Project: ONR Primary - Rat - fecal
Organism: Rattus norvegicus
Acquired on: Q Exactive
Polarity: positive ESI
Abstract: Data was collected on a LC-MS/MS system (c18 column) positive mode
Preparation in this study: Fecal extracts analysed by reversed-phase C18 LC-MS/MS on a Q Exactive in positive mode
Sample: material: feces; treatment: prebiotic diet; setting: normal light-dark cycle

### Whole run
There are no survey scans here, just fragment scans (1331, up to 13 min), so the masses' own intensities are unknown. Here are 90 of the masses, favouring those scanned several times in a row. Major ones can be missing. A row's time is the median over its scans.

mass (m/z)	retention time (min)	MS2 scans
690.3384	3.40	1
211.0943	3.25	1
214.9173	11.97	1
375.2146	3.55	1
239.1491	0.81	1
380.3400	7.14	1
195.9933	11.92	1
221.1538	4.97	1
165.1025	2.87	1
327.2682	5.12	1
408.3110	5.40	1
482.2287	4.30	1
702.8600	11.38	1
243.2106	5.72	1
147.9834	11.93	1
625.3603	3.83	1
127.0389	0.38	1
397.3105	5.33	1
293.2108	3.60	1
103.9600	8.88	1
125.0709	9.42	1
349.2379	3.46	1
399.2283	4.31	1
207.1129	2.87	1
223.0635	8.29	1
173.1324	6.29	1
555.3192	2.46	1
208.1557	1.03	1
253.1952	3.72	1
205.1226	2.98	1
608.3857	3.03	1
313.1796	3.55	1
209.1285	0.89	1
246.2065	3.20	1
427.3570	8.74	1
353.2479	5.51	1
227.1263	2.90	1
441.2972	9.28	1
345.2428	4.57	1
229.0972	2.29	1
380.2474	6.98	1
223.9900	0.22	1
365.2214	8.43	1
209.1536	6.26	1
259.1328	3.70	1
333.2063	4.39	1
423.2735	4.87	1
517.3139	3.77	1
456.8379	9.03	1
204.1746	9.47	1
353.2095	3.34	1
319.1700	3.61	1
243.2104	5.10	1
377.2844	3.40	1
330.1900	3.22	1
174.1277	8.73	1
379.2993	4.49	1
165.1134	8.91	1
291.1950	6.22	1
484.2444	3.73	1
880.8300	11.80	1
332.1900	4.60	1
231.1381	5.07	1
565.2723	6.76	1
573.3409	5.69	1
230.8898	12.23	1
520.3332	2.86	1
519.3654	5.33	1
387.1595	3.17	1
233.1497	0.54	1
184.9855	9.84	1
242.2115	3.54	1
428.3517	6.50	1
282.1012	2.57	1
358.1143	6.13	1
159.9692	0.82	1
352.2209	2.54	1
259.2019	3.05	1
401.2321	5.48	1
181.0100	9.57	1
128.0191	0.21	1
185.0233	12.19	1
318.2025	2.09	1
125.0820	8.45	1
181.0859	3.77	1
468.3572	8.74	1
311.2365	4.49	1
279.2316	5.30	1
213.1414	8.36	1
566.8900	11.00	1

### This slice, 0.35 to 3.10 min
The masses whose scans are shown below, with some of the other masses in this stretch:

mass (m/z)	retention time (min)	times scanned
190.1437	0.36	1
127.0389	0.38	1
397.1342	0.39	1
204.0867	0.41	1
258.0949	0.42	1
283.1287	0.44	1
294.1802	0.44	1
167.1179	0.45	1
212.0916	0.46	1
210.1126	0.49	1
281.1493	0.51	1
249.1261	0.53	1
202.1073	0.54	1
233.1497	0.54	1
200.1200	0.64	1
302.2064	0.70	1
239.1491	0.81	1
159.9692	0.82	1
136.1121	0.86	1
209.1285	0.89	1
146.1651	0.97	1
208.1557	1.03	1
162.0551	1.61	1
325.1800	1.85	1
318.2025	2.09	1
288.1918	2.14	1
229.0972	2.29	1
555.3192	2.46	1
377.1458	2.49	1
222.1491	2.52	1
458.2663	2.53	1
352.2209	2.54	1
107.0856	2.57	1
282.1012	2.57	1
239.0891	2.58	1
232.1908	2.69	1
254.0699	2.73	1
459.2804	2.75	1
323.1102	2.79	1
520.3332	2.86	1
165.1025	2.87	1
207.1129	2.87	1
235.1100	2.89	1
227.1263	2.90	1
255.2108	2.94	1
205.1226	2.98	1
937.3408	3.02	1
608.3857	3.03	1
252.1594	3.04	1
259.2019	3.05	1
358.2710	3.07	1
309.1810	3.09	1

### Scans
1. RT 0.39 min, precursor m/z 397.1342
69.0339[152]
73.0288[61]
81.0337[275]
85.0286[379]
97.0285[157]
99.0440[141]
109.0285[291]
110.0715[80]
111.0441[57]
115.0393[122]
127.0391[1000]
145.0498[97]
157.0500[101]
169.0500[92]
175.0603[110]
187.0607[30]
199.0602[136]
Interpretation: Tentative composition C15H25O12+. Confidence 0.79.
Assigned peaks:
  199.0602 C9H11O5+
  175.0603 C7H11O5+
  169.0500 C8H9O4+
  157.0500 C7H9O4+
  145.0498 C6H9O4+
  127.0391 C6H7O3+
  115.0393 C5H7O3+
  111.0441 C6H7O2+
  109.0285 C6H5O2+
  99.0440 C5H7O2+
  97.0285 C5H5O2+
  85.0286 C4H5O2+
  81.0337 C5H5O+
  73.0288 C3H5O2+
  69.0339 C4H5O+

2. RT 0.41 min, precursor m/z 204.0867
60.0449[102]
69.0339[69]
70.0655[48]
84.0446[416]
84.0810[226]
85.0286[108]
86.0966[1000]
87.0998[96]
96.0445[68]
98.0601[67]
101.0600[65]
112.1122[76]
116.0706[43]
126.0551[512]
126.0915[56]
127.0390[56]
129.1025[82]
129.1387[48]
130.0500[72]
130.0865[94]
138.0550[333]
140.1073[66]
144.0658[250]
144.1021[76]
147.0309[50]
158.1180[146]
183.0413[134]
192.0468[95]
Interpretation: The ion is C8H14NO5+. Confidence 1.00.
Assigned peaks:
  144.0658 C6H10NO3+ (loss of C2H4O2)
  138.0550 C7H8NO2+
  130.0865 C6H12NO2+ (loss of C2H2O3)
  130.0500 C5H8NO3+ (loss of C3H6O2)
  127.0390 C6H7O3+ (loss of C2H7NO2)
  126.0915 C7H12NO+ (loss of CH2O4)
  126.0551 C6H8NO2+ (loss of C2H6O3)
  116.0706 C5H10NO2+ (loss of C3H4O3)
  101.0600 C5H9O2+
  98.0601 C5H8NO+
  96.0445 C5H6NO+
  86.0966 C5H12N+
  85.0286 C4H5O2+
  84.0810 C5H10N+
  84.0446 C4H6NO+
  70.0655 C4H8N+
  69.0339 C4H5O+
  60.0449 C2H6NO+

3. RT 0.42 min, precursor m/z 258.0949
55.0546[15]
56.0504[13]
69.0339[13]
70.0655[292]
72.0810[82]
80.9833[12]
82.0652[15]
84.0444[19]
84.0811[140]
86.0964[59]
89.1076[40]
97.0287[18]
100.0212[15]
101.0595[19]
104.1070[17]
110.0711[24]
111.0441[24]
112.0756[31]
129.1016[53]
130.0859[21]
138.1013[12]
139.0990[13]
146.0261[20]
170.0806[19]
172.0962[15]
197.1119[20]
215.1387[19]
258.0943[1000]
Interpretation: The ion is C9H17NNaO6+. This ion alone may not settle the call. Confidence 0.94.
Assigned peaks:
  258.0943 C9H17NNaO6+ precursor
  172.0962 C8H14NO3+ (loss of CH3NaO3)
  170.0806 C8H12NO3+
  130.0859 C6H12NO2+
  112.0756 C6H10NO+
  111.0441 C6H7O2+
  104.1070 C5H14NO+
  101.0595 C5H9O2+
  97.0287 C5H5O2+
  86.0964 C5H12N+
  84.0811 C5H10N+
  84.0444 C4H6NO+
  82.0652 C5H8N+
  72.0810 C4H10N+
  70.0655 C4H8N+
  69.0339 C4H5O+
  56.0504 C3H6N+
  55.0546 C4H7+

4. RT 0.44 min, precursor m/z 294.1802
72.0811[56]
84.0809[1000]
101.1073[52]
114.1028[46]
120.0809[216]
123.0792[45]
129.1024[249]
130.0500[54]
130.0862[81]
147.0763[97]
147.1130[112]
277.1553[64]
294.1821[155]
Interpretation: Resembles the [M+H]+ spectrum of a known compound (NCCCCC(NC(=O)Cc1ccccc1)C(=O)O, m/z 265.1547); the precursor differs by +CH3N. Formula C15H23N3O3, [M+H]+. The link is tentative.
Assigned peaks:
  294.1821 C15H24N3O3+ precursor
  277.1553 C15H21N2O3+ (loss of NH3)
  147.1130 C6H15N2O2+
  130.0862 C6H12NO2+
  129.1024 C6H13N2O+
  120.0809 C8H10N+
  101.1073 C5H13N2+
  84.0809 C5H10N+

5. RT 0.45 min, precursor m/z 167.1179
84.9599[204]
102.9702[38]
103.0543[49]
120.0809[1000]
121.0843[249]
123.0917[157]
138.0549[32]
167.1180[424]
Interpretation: The ion is C9H15N2O+. Confidence 0.96.
Assigned peaks:
  167.1180 C9H15N2O+ precursor
  123.0917 C7H11N2+ (loss of C2H4O)
  120.0809 C8H10N+ (loss of CH5NO)
  103.0543 C8H7+

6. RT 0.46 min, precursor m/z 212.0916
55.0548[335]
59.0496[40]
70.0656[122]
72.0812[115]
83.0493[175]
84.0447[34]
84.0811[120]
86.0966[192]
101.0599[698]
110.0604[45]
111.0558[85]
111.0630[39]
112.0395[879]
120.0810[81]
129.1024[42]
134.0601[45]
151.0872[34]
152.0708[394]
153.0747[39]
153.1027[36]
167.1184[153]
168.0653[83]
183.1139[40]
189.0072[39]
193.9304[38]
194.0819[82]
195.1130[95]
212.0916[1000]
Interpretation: Likely formula C10H13NO4 ([M+H]+, ion C10H14NO4+). Confidence 0.82.
Assigned peaks:
  212.0916 C10H14NO4+ precursor
  194.0819 C10H12NO3+ (loss of H2O)
  168.0653 C8H10NO3+ (loss of C2H4O)
  152.0708 C8H10NO2+ (loss of C2H4O2)
  134.0601 C8H8NO+ (loss of C2H6O3)
  120.0810 C8H10N+ (loss of C2H4O4)
  112.0395 C5H6NO2+
  110.0604 C6H8NO+
  101.0599 C5H9O2+
  84.0811 C5H10N+
  83.0493 C5H7O+
  72.0812 C4H10N+
  70.0656 C4H8N+
  59.0496 C3H7O+
  55.0548 C4H7+

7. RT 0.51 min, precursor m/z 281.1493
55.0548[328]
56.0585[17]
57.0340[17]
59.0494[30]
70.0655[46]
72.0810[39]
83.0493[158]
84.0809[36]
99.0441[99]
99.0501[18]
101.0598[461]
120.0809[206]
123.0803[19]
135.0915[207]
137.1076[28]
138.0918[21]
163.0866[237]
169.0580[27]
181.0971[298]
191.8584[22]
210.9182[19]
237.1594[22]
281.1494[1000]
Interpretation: The ion is C14H21N2O4+. This ion alone may not settle the call. Confidence 0.91.
Assigned peaks:
  281.1494 C14H21N2O4+ precursor
  237.1594 C13H21N2O2+ (loss of CO2)
  181.0971 C9H13N2O2+
  163.0866 C9H11N2O+
  138.0918 C8H12NO+
  137.1076 C8H13N2+
  135.0915 C8H11N2+
  123.0803 C8H11O+
  120.0809 C8H10N+
  101.0598 C5H9O2+
  99.0441 C5H7O2+
  84.0809 C5H10N+
  83.0493 C5H7O+
  72.0810 C4H10N+
  70.0655 C4H8N+
  59.0494 C3H7O+
  55.0548 C4H7+

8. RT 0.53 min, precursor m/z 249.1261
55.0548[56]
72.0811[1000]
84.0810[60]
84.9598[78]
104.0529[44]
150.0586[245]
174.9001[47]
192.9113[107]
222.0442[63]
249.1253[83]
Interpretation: Level 2: C10H20N2O3S | [M+H]+ | CSCCC(NC(=O)C(N)C(C)C)C(=O)O. (Organic acids and derivatives > Carboxylic acids and derivatives).
Assigned peaks:
  249.1253 C10H21N2O3S+ precursor
  150.0586 C5H12NO2S+ (piece *NC(CCSC)C(=O)O)
  104.0529 C4H10NS+
  84.0810 C5H10N+
  72.0811 C4H10N+ valine immonium
  55.0548 C4H7+

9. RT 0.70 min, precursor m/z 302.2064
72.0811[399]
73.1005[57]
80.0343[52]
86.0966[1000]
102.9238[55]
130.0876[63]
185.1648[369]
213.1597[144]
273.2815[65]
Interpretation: Tentatively Ile-Val-Ala, CCC(C)C(N)C(=O)NC(C(=O)NC(C)C(=O)O)C(C)C or a related isomer (C14H27N3O4, [M+H]+). Confidence 0.51.
Ranked candidates for C14H27N3O4 [M+H]+:
  Ile-Val-Ala, CCC(C)C(N)C(=O)NC(C(=O)NC(C)C(=O)O)C(C)C 0.24
  Val-Ile-Ala, CCC(C)C(NC(=O)C(N)C(C)C)C(=O)NC(C)C(=O)O 0.04
  Leu-Val-Ala, CC(C)CC(N)C(=O)NC(C(=O)NC(C)C(=O)O)C(C)C 0.03
  other 0.69
Assigned peaks:
  213.1597 C11H21N2O2+ (loss of C3H7NO2)
  185.1648 C10H21N2O+
  86.0966 C5H12N+
  80.0343 CH6NO3+
  73.1005 C5H13+
  72.0811 C4H10N+

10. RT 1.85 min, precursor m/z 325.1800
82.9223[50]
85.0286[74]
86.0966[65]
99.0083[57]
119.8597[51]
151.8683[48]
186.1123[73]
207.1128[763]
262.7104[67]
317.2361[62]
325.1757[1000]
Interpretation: Low-mass fragments fit 99.0083 C4H3O3+, 86.0966 C5H12N+, 85.0286 C4H5O2+. Formula: undetermined. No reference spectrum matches.

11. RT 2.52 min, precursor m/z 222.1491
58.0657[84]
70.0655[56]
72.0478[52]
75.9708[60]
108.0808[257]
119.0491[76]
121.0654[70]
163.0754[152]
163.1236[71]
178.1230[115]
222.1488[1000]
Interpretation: Tentative composition C13H20NO2+. Confidence 0.63.
Ranked candidates for C13H20NO2 [M]+:
  trimethyl-[2-(4-methylbenzoyl)oxyethyl]azanium, Cc1ccc(C(=O)OCC[N+](C)(C)C)cc1 0.19
  other 0.81
Assigned peaks:
  222.1488 C13H20NO2+ precursor
  178.1230 C11H16NO+ (loss of C2H4O)
  163.0754 C10H11O2+ (loss of C3H9N)
  121.0654 C8H9O+
  119.0491 C8H7O+
  108.0808 C7H10N+
  70.0655 C4H8N+
  58.0657 C3H8N+

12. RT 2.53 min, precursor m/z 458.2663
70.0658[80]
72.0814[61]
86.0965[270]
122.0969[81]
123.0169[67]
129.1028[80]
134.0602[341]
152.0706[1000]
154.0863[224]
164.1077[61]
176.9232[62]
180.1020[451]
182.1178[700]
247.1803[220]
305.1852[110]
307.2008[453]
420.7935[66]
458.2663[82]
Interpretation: Tentative composition C25H36N3O5+. Confidence 0.56.
Assigned peaks:
  458.2663 C25H36N3O5+ precursor
  307.2008 C17H27N2O3+
  305.1852 C17H25N2O3+
  247.1803 C15H23N2O+
  182.1178 C10H16NO2+
  180.1020 C10H14NO2+
  164.1077 C10H14NO+
  154.0863 C8H12NO2+
  152.0706 C8H10NO2+
  134.0602 C8H8NO+
  129.1028 C6H13N2O+
  122.0969 C8H12N+
  86.0965 C5H12N+
  72.0814 C4H10N+
  70.0658 C4H8N+

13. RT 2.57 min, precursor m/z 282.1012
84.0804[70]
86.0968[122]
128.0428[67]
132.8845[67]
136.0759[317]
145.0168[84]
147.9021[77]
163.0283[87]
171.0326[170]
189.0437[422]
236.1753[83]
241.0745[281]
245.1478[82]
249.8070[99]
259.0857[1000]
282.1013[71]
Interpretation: Likely metal adduct ion. Confidence 0.68.

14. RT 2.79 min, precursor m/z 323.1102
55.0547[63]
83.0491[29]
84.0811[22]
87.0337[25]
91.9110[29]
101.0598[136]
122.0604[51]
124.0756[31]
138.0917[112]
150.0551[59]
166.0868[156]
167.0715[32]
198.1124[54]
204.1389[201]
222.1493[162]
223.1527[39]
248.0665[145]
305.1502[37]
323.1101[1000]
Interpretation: Low-mass fragments fit 138.0917 C8H12NO+, 122.0604 C7H8NO+, 101.0598 C5H9O2+, 84.0811 C5H10N+, 83.0491 C5H7O+, 55.0547 C4H7+. Formula: undetermined. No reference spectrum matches.

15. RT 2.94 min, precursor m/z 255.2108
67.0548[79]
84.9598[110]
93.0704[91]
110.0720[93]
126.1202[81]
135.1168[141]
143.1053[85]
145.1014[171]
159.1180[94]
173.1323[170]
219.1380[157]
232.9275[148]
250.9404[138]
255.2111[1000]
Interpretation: Tentative composition C19H27+. A better scan would help confirm this.

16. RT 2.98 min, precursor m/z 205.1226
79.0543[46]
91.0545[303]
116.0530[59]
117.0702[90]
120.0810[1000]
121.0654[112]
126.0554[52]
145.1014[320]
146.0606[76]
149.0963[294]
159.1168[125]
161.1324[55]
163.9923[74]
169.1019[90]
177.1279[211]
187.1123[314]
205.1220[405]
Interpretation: Mass differences fit H2O to 187.1123, CO to 177.1279, CH2O2 to 159.1168, C2H4O2 to 145.1014. Low-mass fragments fit 161.1324 C12H17+, 159.1168 C12H15+, 149.0963 C10H13O+, 145.1014 C11H13+, 121.0654 C8H9O+, 117.0702 C9H9+, 91.0545 C7H7+. Possible markers: 91.0545 (benzyl or tropylium). Formula: undetermined. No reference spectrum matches.

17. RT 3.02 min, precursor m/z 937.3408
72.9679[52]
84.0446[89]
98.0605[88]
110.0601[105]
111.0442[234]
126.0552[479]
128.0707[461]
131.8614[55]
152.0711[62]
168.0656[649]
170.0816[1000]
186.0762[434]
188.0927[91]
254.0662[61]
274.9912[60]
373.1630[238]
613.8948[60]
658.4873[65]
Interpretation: Low-mass fragments fit 170.0816 C8H12NO3+, 152.0711 C8H10NO2+, 128.0707 C6H10NO2+, 126.0552 C6H8NO2+, 111.0442 C6H7O2+, 110.0601 C6H8NO+, 98.0605 C5H8NO+, 84.0446 C4H6NO+. Formula: undetermined. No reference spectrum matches.

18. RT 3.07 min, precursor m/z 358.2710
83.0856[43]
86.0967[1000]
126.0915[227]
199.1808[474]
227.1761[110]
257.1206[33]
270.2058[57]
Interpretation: Likely formula C18H35N3O4 ([M+H]+, ion C18H36N3O4+). Confidence 0.98.
Ranked candidates for C18H35N3O4 [M+H]+:
  Leu-leu-leu, CC(C)CC(N)C(=O)NC(CC(C)C)C(=O)NC(CC(C)C)C(=O)O 0.17
  other 0.83
Assigned peaks:
  270.2058 C15H28NO3+ (loss of C3H8N2O)
  227.1761 C12H23N2O2+
  199.1808 C11H23N2O+
  126.0915 C7H12NO+
  86.0967 C5H12N+
  83.0856 C6H11+

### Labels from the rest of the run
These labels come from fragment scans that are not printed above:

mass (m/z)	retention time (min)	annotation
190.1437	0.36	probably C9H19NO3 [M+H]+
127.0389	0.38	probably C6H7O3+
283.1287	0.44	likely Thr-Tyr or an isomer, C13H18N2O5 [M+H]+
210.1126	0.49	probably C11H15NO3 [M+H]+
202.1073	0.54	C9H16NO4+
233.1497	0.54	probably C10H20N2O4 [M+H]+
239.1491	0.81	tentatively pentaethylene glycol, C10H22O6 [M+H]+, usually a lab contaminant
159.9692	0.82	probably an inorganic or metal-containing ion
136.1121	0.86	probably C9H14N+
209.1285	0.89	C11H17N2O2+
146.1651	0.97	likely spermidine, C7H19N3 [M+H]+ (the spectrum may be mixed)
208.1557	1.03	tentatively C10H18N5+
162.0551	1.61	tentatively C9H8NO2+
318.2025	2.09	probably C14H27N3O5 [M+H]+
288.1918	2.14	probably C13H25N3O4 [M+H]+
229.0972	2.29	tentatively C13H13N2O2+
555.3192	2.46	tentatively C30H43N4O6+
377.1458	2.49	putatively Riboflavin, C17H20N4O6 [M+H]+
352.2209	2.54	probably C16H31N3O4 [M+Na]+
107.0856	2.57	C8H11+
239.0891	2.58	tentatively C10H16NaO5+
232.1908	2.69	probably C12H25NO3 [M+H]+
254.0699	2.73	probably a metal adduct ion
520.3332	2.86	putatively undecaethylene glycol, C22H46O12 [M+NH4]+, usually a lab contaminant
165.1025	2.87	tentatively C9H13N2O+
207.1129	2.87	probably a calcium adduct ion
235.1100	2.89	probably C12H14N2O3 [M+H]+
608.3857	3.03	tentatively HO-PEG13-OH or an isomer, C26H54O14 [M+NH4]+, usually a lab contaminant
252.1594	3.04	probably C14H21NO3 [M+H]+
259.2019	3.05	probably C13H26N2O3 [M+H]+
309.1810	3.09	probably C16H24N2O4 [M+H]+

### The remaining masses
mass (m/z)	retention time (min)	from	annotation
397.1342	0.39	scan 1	tentatively C15H25O12+
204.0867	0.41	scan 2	C8H14NO5+
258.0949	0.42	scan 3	probably C9H17NNaO6+
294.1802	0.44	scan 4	probably C15H23N3O3 [M+H]+
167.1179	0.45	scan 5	C9H15N2O+
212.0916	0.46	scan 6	probably C10H13NO4 [M+H]+
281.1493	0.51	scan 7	probably C14H21N2O4+
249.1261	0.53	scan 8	putatively CSCCC(NC(=O)C(N)C(C)C)C(=O)O, C10H20N2O3S [M+H]+
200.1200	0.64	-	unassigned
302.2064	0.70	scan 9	tentatively Ile-Val-Ala or an isomer, C14H27N3O4 [M+H]+
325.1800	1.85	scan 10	unassigned
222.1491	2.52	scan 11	tentatively C13H20NO2+
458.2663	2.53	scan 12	tentatively C25H36N3O5+
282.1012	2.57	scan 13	probably a metal adduct ion
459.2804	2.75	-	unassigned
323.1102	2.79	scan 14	unassigned
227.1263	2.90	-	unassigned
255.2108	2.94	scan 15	tentatively C19H27+
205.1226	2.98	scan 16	unassigned
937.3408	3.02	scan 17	unassigned
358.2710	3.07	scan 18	probably C18H35N3O4 [M+H]+